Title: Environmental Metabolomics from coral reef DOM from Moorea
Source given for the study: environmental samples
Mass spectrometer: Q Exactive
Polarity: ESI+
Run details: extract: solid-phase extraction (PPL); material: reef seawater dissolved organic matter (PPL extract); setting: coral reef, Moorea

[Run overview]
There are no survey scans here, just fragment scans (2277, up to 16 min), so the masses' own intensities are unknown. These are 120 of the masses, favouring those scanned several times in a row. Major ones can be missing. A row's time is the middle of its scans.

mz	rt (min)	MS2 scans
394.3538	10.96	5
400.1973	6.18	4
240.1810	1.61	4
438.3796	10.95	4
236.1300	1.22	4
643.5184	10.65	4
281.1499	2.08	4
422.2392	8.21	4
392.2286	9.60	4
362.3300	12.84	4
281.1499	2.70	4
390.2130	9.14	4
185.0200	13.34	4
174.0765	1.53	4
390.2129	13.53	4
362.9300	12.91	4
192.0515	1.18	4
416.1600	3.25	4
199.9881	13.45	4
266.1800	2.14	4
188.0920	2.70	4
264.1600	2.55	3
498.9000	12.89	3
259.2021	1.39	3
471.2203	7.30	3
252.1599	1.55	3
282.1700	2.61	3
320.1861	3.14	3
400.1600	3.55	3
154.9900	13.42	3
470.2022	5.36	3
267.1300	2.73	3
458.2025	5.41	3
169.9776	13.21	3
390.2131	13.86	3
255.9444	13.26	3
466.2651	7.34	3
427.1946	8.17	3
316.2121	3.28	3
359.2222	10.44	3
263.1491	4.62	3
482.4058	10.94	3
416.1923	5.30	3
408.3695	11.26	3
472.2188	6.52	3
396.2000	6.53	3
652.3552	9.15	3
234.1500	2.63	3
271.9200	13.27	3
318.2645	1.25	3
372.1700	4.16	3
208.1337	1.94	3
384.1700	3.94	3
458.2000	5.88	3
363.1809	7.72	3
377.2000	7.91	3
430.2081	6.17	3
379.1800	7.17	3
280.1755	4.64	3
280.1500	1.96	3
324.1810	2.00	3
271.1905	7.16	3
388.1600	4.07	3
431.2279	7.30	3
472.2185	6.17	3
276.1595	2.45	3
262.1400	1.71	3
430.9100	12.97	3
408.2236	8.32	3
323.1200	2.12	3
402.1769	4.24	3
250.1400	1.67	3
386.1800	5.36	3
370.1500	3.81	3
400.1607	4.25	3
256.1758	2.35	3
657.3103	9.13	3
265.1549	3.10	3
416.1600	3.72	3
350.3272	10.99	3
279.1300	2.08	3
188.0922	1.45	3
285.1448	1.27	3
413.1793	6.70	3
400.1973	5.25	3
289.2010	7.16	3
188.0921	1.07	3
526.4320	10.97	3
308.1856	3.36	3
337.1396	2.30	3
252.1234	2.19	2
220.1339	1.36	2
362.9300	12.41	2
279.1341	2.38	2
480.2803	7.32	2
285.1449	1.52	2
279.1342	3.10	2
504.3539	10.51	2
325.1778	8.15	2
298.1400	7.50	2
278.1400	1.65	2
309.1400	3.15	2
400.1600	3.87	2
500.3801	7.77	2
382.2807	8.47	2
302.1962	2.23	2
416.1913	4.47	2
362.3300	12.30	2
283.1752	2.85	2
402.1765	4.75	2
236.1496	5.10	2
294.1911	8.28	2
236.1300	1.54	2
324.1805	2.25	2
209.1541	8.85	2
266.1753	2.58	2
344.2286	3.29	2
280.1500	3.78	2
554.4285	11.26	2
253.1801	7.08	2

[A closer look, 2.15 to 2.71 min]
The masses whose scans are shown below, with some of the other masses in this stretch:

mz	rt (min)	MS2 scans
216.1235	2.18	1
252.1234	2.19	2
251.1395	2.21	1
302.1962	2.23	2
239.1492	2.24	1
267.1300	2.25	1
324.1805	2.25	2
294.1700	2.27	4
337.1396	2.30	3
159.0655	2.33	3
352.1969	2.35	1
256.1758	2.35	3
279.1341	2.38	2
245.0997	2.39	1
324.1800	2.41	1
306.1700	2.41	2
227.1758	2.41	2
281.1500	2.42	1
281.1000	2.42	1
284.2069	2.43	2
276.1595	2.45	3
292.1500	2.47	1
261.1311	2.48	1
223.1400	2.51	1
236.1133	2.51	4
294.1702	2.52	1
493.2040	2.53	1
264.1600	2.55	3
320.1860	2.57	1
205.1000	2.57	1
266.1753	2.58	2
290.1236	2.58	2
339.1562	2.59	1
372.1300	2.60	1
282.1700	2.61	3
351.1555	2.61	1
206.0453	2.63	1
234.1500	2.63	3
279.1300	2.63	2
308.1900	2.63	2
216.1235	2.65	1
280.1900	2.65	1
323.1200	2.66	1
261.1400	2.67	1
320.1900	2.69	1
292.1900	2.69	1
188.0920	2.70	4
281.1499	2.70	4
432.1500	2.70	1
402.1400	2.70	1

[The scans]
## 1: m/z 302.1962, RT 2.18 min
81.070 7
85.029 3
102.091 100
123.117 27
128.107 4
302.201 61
Formula candidates: C15H28NO5+, score 0.85. If right, neutral C15H27NO5, [M+H]+. If C15H28NO5+: assigned ions: 128.107 C7H14NO+, 123.117 C9H15+, 102.091 C5H12NO+, 81.070 C6H9+.

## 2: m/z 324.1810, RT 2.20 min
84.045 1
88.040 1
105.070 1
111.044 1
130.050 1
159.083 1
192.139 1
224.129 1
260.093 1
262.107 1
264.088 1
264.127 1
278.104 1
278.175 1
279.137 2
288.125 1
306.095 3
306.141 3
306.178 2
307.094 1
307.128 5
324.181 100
Ion formula probably C17H26NO5+. A better scan would help confirm this.

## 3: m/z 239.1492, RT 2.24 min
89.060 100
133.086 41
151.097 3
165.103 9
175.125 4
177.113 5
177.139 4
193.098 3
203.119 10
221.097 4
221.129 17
By mass alone: 165.103 C9H13N2O+, 133.086 C6H13O3+, 89.060 C4H9O2+. Formula candidates: C10H23O6+, score 0.33.

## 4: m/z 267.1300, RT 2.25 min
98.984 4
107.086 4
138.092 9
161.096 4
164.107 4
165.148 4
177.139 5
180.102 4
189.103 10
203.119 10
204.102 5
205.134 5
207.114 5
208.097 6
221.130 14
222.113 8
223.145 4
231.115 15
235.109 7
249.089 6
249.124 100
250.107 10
Probably not a sample metabolite as such: calcium adduct ion, CaC10H27O3S+.

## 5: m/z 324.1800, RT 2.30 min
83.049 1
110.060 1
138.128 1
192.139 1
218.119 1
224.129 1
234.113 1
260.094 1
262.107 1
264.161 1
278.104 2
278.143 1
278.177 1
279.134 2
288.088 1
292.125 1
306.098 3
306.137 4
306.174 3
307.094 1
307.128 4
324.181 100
Ion formula probably C17H26NO5+. This ion alone may not settle the call.

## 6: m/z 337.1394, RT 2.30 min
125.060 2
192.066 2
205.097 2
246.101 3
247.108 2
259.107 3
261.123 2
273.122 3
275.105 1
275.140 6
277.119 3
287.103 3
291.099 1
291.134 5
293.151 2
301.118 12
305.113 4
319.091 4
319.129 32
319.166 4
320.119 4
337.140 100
Ion C16H21N2O6+, likely [M+H]+ of C16H20N2O6; structure open.
Annotated peaks: m/z 125.060 C7H9O2+; m/z 192.066 C10H10NO3+; m/z 205.097 C11H13N2O2+; m/z 247.108 C13H15N2O3+ loss of C3H6O3; m/z 259.107 C14H15N2O3+ loss of C2H6O3; m/z 275.140 C15H19N2O3+ loss of CH2O3; m/z 277.119 C14H17N2O4+ loss of C2H4O2; m/z 287.103 C15H15N2O4+; m/z 291.134 C15H19N2O4+ loss of CH2O2; m/z 293.151 C15H21N2O4+ loss of CO2; m/z 301.118 C16H17N2O4+ loss of 2 H2O; m/z 305.113 C15H17N2O5+ loss of CH4O; m/z 319.129 C16H19N2O5+ loss of H2O; m/z 337.140 C16H21N2O6+ precursor

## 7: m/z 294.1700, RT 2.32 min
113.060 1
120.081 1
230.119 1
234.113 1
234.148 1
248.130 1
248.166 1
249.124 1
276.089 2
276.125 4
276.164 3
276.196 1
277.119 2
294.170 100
Ion formula C16H24NO4+; adduct and structure open. A better scan would help confirm this.

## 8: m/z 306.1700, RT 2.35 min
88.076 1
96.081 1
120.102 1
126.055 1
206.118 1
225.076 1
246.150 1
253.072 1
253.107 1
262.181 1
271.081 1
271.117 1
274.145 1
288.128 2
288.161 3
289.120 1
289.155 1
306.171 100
Ion formula C17H24NO4+; adduct and structure open. A better scan would help confirm this.

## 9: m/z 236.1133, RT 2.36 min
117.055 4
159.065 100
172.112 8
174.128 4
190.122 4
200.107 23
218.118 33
[M+NH4]+ of C9H14O6, probably triacetin, CC(=O)OCC(COC(C)=O)OC(C)=O.
Possible structures for C9H14O6 [M+NH4]+ (probability): triacetin, CC(=O)OCC(COC(C)=O)OC(C)=O (0.80); 1,1-diacetyloxypropan-2-yl acetate, CC(=O)OC(C)C(OC(C)=O)OC(C)=O (0.04); other (0.16)
Annotated peaks: m/z 117.055 C5H9O3+; m/z 159.065 C7H11O4+ loss of C2H7NO2

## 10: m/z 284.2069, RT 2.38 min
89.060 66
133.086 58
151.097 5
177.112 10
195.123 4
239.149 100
Tentatively 3,6,9,12,15-Pentaoxaheptadecan-1-ol, CCOCCOCCOCCOCCOCCO (C12H26O6, [M+NH4]+). Likely class: Organooxygen compounds.
Possible structures for C12H26O6 [M+NH4]+ (probability): 3,6,9,12,15-Pentaoxaheptadecan-1-ol, CCOCCOCCOCCOCCOCCO (0.55); other (0.45)
Annotated peaks: m/z 89.060 C4H9O2+; m/z 133.086 C6H13O3+; m/z 151.097 C6H15O4+; m/z 239.149 C10H23O6+ loss of C2H7N

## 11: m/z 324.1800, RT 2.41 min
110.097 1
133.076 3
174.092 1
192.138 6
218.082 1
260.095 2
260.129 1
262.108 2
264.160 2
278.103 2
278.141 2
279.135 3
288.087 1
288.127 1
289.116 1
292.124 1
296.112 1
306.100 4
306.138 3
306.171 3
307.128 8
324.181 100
Ion formula probably C17H26NO5+. This ion alone may not settle the call.

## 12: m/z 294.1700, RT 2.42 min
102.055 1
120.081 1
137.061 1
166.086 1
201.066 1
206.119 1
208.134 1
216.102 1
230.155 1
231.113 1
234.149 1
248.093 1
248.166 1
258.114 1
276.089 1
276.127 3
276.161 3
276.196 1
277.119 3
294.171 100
Ion formula probably C16H24NO4+.
Possible structures for C16H23NO4 [M+H]+ (probability): Sieboldine A, CC1CC(=O)C23CCCN(O)C4CCC2(O4)C(=O)CC3C1 (0.07); EATUO, CC(C)C1C2OC(=O)C1C1CCC3(O)C(=O)N(C)C2C13C (0.05); other (0.88)
Annotated peaks: m/z 102.055 C4H8NO2+; m/z 120.081 C8H10N+; m/z 137.061 C8H9O2+; m/z 166.086 C9H12NO2+; m/z 206.119 C12H16NO2+ loss of C4H8O2; m/z 208.134 C12H18NO2+ loss of C4H6O2; m/z 216.102 C13H14NO2+; m/z 230.155 C15H20NO+ loss of CH2O2 + H2O; m/z 234.149 C14H20NO2+ loss of C2H4O2; m/z 248.166 C15H22NO2+ loss of CH2O2; m/z 276.161 C16H22NO3+ loss of H2O; m/z 294.171 C16H24NO4+ precursor

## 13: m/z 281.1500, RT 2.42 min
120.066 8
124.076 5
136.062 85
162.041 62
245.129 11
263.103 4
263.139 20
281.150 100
Ion formula probably C14H21N2O4+.

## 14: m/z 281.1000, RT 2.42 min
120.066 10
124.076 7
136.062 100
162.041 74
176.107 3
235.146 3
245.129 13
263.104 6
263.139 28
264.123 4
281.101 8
Tentatively 3-hydroxy-2-(7H-purin-6-ylcarbamoylamino)butanoic acid, CC(O)C(NC(=O)Nc1ncnc2nc[nH]c12)C(=O)O (C10H12N6O4, [M+H]+).
Possible structures for C10H12N6O4 [M+H]+ (probability): 3-hydroxy-2-(7H-purin-6-ylcarbamoylamino)butanoic acid, CC(O)C(NC(=O)Nc1ncnc2nc[nH]c12)C(=O)O (0.63); other (0.37)
Annotated peaks: m/z 120.066 C4H10NO3+; m/z 124.076 C7H10NO+; m/z 136.062 C5H6N5+; m/z 162.041 C6H4N5O+; m/z 281.101 C10H13N6O4+ precursor

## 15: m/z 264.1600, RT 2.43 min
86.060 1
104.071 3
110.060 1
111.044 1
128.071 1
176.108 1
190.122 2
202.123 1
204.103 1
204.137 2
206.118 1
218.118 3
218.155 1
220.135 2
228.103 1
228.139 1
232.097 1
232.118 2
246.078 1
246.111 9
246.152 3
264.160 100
Ion formula C15H22NO3+; adduct and structure open.

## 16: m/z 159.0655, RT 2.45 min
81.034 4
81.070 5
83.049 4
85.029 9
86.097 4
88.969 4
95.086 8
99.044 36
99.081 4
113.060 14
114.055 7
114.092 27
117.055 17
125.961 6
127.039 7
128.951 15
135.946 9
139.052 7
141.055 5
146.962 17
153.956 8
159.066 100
Mass differences fit CH4O to 127.039, C2H2O to 117.055, CH2O2 to 113.060, C2H4O2 to 99.044. By mass alone: 141.055 C7H9O3+, 127.039 C6H7O3+, 117.055 C5H9O3+, 114.055 C5H8NO2+, 113.060 C6H9O2+, 99.081 C6H11O+, 99.044 C5H7O2+, 85.029 C4H5O2+, 83.049 C5H7O+, 81.070 C6H9+, 81.034 C5H5O+.

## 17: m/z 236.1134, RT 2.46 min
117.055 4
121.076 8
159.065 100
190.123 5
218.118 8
[M+NH4]+ of C9H14O6, probably triacetin, CC(=O)OCC(COC(C)=O)OC(C)=O.
Possible structures for C9H14O6 [M+NH4]+ (probability): triacetin, CC(=O)OCC(COC(C)=O)OC(C)=O (0.81); 1,1-diacetyloxypropan-2-yl acetate, CC(=O)OC(C)C(OC(C)=O)OC(C)=O (0.04); other (0.15)
Annotated peaks: m/z 159.065 C7H11O4+ loss of C2H7NO2

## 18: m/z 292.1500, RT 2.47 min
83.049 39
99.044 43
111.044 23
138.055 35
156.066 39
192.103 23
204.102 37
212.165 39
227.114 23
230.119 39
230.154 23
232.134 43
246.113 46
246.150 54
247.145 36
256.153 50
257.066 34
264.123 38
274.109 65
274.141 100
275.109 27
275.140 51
By mass alone: 156.066 C7H10NO3+, 99.044 C5H7O2+, 83.049 C5H7O+.

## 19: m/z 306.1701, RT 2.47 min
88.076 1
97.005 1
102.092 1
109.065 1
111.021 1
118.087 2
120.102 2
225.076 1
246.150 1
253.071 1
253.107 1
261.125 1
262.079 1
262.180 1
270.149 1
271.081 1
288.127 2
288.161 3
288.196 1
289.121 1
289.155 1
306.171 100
Ion formula probably C17H24NO4+.

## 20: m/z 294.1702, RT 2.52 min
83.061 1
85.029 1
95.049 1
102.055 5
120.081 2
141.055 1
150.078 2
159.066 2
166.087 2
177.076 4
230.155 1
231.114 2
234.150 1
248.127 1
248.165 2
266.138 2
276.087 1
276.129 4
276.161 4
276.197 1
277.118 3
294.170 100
Ion formula C16H24NO4+; adduct and structure open. A better scan would help confirm this.
Annotated peaks: m/z 85.029 C4H5O2+; m/z 95.049 C6H7O+; m/z 102.055 C4H8NO2+; m/z 120.081 C8H10N+; m/z 141.055 C7H9O3+; m/z 159.066 C7H11O4+; m/z 166.087 C9H12NO2+; m/z 230.155 C15H20NO+ loss of CH2O2 + H2O; m/z 234.150 C14H20NO2+ loss of C2H4O2; m/z 248.165 C15H22NO2+ loss of CH2O2; m/z 276.161 C16H22NO3+ loss of H2O; m/z 294.170 C16H24NO4+ precursor

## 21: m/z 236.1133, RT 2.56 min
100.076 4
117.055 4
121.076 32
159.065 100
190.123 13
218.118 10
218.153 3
[M+NH4]+ of C9H14O6, probably triacetin, CC(=O)OCC(COC(C)=O)OC(C)=O.
Possible structures for C9H14O6 [M+NH4]+ (probability): triacetin, CC(=O)OCC(COC(C)=O)OC(C)=O (0.79); 1,1-diacetyloxypropan-2-yl acetate, CC(=O)OC(C)C(OC(C)=O)OC(C)=O (0.04); other (0.17)
Annotated peaks: m/z 117.055 C5H9O3+; m/z 159.065 C7H11O4+ loss of C2H7NO2

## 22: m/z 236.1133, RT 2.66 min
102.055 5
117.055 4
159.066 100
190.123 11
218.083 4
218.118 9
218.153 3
[M+NH4]+ of C9H14O6, probably triacetin, CC(=O)OCC(COC(C)=O)OC(C)=O.
Possible structures for C9H14O6 [M+NH4]+ (probability): triacetin, CC(=O)OCC(COC(C)=O)OC(C)=O (0.81); 1,1-diacetyloxypropan-2-yl acetate, CC(=O)OC(C)C(OC(C)=O)OC(C)=O (0.04); other (0.15)
Annotated peaks: m/z 117.055 C5H9O3+; m/z 159.066 C7H11O4+ loss of C2H7NO2

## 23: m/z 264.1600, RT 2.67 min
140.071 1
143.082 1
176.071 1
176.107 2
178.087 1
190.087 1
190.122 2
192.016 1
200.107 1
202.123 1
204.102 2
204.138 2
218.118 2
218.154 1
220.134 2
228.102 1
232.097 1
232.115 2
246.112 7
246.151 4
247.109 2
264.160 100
Ion formula probably C15H22NO3+.
Annotated peaks: m/z 140.071 C7H10NO2+; m/z 176.071 C10H10NO2+ loss of C5H12O; m/z 176.107 C11H14NO+ loss of C4H8O2; m/z 178.087 C10H12NO2+ loss of C5H10O; m/z 190.087 C11H12NO2+ loss of C4H10O; m/z 190.122 C12H16NO+ loss of C3H6O2; m/z 200.107 C13H14NO+; m/z 202.123 C13H16NO+ loss of C2H6O2; m/z 204.102 C12H14NO2+ loss of C3H8O; m/z 204.138 C13H18NO+ loss of C2H4O2; m/z 218.118 C13H16NO2+ loss of C2H6O; m/z 218.154 C14H20NO+ loss of CH2O2; m/z 220.134 C13H18NO2+ loss of C2H4O; m/z 264.160 C15H22NO3+ precursor

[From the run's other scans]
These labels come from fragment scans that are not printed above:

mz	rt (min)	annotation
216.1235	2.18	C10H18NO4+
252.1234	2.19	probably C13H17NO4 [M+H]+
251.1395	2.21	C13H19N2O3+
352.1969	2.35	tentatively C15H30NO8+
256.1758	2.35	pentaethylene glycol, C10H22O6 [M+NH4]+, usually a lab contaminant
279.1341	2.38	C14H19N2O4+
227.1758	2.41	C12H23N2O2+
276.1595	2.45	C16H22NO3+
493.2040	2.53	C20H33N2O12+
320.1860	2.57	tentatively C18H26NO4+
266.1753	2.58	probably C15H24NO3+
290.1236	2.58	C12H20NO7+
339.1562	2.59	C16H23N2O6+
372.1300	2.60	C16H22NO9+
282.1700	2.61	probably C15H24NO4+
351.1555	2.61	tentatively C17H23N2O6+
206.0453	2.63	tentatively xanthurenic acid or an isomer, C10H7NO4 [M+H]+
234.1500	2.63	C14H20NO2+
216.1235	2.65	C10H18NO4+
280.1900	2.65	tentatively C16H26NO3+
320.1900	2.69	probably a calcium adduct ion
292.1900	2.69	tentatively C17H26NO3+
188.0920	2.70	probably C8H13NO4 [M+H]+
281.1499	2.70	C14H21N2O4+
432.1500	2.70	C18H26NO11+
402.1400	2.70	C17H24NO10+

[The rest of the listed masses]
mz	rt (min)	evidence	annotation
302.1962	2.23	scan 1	unknown
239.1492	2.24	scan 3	unknown
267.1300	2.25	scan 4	probably a calcium adduct ion
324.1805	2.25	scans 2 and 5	tentatively C17H26NO5+
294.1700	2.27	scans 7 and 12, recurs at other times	probably C16H24NO4+ (perhaps background, or a peak's tail)
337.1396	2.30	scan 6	probably C16H20N2O6 [M+H]+
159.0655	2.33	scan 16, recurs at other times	unknown (perhaps background, or a peak's tail)
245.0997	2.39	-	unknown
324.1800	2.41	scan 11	tentatively C17H26NO5+
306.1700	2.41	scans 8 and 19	probably C17H24NO4+
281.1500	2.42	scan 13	tentatively C14H21N2O4+
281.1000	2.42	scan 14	tentatively 3-hydroxy-2-(7H-purin-6-ylcarbamoylamino)butanoic acid, C10H12N6O4 [M+H]+
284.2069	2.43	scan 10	tentatively 3,6,9,12,15-Pentaoxaheptadecan-1-ol, C12H26O6 [M+NH4]+, usually a lab contaminant
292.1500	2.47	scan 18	unknown
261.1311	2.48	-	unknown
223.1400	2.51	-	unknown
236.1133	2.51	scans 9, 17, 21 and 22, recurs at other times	likely triacetin, C9H14O6 [M+NH4]+ (perhaps background, or a peak's tail)
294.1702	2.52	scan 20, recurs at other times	probably C16H24NO4+ (perhaps background, or a peak's tail)
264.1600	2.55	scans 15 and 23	probably C15H22NO3+
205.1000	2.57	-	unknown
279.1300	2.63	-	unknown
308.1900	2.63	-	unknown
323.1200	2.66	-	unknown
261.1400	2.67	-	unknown